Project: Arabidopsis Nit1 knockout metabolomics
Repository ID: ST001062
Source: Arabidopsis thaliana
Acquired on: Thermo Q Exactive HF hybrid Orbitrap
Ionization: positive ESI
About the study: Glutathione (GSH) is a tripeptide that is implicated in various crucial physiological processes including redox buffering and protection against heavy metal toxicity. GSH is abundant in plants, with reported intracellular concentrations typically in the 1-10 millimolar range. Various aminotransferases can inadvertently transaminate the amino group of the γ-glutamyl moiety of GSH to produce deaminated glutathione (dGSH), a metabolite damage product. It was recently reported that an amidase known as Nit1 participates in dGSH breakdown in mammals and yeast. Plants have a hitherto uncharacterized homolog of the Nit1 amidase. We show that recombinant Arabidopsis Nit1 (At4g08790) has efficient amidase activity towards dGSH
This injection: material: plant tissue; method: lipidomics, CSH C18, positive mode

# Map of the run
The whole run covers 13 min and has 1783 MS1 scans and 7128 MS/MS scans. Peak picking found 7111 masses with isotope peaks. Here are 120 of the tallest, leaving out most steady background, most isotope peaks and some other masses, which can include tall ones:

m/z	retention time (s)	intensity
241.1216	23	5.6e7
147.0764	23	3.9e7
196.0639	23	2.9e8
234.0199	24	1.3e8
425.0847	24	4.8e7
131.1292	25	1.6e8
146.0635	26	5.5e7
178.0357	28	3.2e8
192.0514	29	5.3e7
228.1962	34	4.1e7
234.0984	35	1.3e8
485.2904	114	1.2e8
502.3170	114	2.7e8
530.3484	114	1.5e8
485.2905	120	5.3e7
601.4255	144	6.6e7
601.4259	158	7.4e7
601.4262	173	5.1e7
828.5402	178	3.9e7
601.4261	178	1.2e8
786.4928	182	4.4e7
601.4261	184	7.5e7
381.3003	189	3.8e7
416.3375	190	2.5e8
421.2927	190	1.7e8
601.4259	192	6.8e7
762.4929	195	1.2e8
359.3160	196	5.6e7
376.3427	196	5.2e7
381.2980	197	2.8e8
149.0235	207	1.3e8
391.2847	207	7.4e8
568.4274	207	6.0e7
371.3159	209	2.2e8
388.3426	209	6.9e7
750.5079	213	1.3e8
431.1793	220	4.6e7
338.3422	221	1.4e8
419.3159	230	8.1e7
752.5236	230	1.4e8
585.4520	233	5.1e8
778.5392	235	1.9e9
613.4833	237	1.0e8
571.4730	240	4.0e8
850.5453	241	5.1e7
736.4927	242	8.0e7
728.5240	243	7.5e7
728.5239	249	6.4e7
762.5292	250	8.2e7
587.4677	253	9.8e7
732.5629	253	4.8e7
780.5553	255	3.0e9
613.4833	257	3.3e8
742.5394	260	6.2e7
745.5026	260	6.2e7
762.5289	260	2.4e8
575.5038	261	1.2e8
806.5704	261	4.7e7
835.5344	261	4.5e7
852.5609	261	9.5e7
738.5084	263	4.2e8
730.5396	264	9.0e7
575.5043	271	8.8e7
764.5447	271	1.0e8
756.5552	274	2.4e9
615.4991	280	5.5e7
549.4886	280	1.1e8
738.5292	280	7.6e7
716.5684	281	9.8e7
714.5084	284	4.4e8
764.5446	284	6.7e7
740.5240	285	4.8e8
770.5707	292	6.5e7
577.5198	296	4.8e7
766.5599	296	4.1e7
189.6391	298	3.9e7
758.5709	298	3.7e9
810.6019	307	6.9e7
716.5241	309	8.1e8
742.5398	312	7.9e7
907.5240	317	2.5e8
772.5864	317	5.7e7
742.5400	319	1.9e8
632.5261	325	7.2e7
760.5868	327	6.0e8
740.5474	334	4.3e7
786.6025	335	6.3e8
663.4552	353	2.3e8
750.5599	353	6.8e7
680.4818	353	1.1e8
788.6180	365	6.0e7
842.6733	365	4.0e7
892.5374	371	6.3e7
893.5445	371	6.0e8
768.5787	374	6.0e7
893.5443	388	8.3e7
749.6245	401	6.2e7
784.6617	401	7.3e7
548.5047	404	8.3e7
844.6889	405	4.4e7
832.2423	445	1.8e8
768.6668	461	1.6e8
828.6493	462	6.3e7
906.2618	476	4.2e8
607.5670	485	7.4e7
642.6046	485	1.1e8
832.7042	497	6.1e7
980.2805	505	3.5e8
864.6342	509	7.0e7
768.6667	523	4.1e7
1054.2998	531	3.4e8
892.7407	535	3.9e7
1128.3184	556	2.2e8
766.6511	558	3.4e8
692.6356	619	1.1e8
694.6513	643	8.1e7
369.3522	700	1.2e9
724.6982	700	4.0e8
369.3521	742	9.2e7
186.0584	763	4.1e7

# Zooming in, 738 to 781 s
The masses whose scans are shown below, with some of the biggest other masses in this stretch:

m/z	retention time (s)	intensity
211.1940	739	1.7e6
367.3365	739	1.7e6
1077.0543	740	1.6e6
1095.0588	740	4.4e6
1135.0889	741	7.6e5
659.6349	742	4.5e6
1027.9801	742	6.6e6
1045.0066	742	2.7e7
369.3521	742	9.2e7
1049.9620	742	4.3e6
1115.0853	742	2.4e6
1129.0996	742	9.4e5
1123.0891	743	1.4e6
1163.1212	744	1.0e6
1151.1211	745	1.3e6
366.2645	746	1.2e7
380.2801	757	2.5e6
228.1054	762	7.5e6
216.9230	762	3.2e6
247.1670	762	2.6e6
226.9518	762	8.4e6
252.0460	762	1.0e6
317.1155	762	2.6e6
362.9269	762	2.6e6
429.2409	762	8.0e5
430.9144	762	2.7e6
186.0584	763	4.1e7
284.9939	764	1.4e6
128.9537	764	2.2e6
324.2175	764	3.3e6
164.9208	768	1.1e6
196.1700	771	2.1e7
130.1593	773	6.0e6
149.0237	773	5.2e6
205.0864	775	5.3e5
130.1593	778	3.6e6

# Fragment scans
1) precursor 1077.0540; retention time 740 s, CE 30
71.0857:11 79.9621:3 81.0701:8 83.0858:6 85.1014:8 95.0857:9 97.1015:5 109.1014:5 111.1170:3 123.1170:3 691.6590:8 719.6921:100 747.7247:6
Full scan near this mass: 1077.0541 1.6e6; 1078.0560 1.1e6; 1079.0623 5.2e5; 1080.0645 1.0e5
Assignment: C69H138NO6+; most likely C69H134O6 as [M+NH4]+. No structure assigned. (p = 1.00). Likely class: Glycerolipids.
Annotated peaks:
- 747.7247 C49H95O4+
- 719.6921 C47H91O4+
- 691.6590 C45H87O4+
- 109.1014 C8H13+
- 97.1015 C7H13+
- 95.0857 C7H11+
- 85.1014 C6H13+
- 83.0858 C6H11+
- 81.0701 C6H9+
- 71.0857 C5H11+

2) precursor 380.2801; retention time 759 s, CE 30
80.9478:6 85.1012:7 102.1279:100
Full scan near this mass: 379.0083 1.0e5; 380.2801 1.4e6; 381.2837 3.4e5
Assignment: Tentative composition C22H38NO4+. (p = 0.82).
Annotated peaks:
- 102.1279 C6H16N+
- 85.1012 C6H13+

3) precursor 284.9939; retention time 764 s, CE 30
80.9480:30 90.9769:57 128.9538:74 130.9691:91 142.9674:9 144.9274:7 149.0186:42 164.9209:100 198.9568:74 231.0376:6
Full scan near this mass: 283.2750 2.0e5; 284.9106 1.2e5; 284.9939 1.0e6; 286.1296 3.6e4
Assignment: Reads as inorganic or metal-containing ion. (p = 0.65)

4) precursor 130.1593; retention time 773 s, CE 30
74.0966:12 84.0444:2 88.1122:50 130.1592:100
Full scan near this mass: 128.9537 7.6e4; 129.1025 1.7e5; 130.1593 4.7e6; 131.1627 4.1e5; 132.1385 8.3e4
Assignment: Ion formula C8H20N+; adduct and structure open. (p = 1.00). Likely class: Organonitrogen compounds.
Annotated peaks:
- 130.1592 precursor
- 88.1122 C5H14N+ (C3H6 lost)
- 74.0966 C4H12N+ (C4H8 lost)

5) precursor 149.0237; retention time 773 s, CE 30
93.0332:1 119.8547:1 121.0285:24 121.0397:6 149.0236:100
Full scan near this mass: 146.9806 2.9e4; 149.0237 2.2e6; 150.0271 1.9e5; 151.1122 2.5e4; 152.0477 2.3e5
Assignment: Ion formula C8H5O3+; adduct and structure open. (p = 1.00).
Annotated peaks:
- 149.0236 precursor
- 121.0285 C7H5O2+ (CO lost)
- 93.0332 C6H5O+ (C2O2 lost)

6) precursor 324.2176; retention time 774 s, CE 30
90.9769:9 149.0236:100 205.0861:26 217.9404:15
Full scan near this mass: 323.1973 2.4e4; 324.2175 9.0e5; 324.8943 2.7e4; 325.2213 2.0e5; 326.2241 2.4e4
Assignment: Ion formula C18H30NO4+; adduct and structure open. (p = 0.91). Likely class: Benzene and substituted derivatives.
Annotated peaks:
- 149.0236 C8H5O3+

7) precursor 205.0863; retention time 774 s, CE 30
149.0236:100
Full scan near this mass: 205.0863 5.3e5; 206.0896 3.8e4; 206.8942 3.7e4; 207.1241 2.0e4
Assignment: Ion formula C12H13O3+; adduct and structure open. Possibly formed in the source. (p = 0.92).
Annotated peaks:
- 149.0236 C8H5O3+ (C4H8 lost)

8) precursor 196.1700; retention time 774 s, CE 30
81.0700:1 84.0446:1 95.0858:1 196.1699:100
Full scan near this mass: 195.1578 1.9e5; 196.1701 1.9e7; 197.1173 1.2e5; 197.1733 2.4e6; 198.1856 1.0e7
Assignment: Ion formula C12H22NO+; adduct and structure open. (p = 1.00).
Annotated peaks:
- 196.1699 precursor
- 95.0858 C7H11+
- 84.0446 C4H6NO+
- 81.0700 C6H9+

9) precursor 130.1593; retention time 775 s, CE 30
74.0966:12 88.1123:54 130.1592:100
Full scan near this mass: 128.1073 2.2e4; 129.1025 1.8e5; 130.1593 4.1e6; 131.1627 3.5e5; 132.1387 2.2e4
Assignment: Ion formula C8H20N+; adduct and structure open. (p = 1.00). Likely class: Organonitrogen compounds.
Annotated peaks:
- 130.1592 precursor
- 88.1123 C5H14N+ (C3H6 lost)
- 74.0966 C4H12N+ (C4H8 lost)

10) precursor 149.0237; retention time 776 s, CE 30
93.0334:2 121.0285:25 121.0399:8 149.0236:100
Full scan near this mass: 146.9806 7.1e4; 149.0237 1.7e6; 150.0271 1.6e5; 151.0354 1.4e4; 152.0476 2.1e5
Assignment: Ion formula C8H5O3+; adduct and structure open. (p = 1.00).
Annotated peaks:
- 149.0236 precursor
- 121.0285 C7H5O2+ (CO lost)
- 93.0334 C6H5O+ (C2O2 lost)

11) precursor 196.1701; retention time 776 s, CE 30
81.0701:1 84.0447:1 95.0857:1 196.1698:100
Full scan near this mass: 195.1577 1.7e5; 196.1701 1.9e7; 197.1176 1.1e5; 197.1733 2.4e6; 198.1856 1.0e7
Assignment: Ion formula C12H22NO+; adduct and structure open. (p = 1.00).
Annotated peaks:
- 196.1698 precursor
- 95.0857 C7H11+
- 84.0447 C4H6NO+
- 81.0701 C6H9+

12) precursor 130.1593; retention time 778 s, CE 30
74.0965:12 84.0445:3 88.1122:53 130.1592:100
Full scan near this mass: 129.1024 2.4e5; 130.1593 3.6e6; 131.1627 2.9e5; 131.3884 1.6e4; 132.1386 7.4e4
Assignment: Ion formula C8H20N+; adduct and structure open. (p = 1.00). Likely class: Organonitrogen compounds.
Annotated peaks:
- 130.1592 precursor
- 88.1122 C5H14N+ (C3H6 lost)
- 74.0965 C4H12N+ (C4H8 lost)

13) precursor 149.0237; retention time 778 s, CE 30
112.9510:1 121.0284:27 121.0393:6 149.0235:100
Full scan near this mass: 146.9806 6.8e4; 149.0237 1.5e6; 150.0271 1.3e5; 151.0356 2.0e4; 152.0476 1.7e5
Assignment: Ion formula C8H5O3+; adduct and structure open. Possibly formed in the source. (p = 0.98).
Annotated peaks:
- 149.0235 precursor
- 121.0284 C7H5O2+ (CO lost)

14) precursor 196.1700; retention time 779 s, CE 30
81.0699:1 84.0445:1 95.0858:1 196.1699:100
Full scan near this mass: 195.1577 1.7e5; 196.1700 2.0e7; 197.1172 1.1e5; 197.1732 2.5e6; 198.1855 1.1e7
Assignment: Ion formula C12H22NO+; adduct and structure open. (p = 1.00).
Annotated peaks:
- 196.1699 precursor
- 95.0858 C7H11+
- 84.0445 C4H6NO+
- 81.0699 C6H9+

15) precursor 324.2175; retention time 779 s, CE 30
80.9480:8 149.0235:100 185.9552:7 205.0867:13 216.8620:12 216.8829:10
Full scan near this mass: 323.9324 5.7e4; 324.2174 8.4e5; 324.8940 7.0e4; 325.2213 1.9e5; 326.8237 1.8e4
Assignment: C18H30NO4+; most likely C18H26O4 as [M+NH4]+. No structure assigned. (p = 0.96). Likely class: Benzene and substituted derivatives.
Candidates for C18H26O4 [M+NH4]+, with the chance of each:
- 1-O-butyl 2-O-hexyl benzene-1,2-dicarboxylate, CCCCCCOC(=O)c1ccccc1C(=O)OCCCC, p=0.12
- none of these, p=0.88
Annotated peaks:
- 149.0235 C8H5O3+

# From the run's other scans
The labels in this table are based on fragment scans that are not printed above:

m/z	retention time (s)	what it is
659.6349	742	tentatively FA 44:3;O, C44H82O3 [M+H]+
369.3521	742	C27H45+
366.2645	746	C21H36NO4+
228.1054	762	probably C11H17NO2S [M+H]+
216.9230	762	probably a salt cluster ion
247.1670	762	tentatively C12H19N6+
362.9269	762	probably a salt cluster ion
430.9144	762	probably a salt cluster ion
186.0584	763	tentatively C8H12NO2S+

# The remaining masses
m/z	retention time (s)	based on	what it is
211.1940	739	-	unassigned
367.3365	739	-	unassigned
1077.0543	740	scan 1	probably C69H134O6 [M+NH4]+
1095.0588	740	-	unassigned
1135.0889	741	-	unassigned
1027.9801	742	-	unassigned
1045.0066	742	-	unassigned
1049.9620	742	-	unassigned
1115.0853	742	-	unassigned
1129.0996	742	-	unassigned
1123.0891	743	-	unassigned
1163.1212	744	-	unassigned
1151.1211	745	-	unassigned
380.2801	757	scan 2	tentatively C22H38NO4+
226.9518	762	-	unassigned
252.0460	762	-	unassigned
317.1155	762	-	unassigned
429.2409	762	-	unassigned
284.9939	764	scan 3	probably an inorganic or metal-containing ion
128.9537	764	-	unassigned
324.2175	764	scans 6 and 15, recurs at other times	probably C18H26O4 [M+NH4]+ (perhaps background, or a peak's tail)
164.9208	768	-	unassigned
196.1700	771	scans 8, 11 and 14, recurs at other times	C12H22NO+ (perhaps background, or a peak's tail)
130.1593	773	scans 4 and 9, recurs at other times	C8H20N+ (perhaps background, or a peak's tail)
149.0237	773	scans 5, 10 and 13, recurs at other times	C8H5O3+ (perhaps background, or a peak's tail)
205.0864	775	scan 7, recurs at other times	C12H13O3+ (perhaps background, or a peak's tail)
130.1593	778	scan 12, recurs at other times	C8H20N+ (perhaps background, or a peak's tail)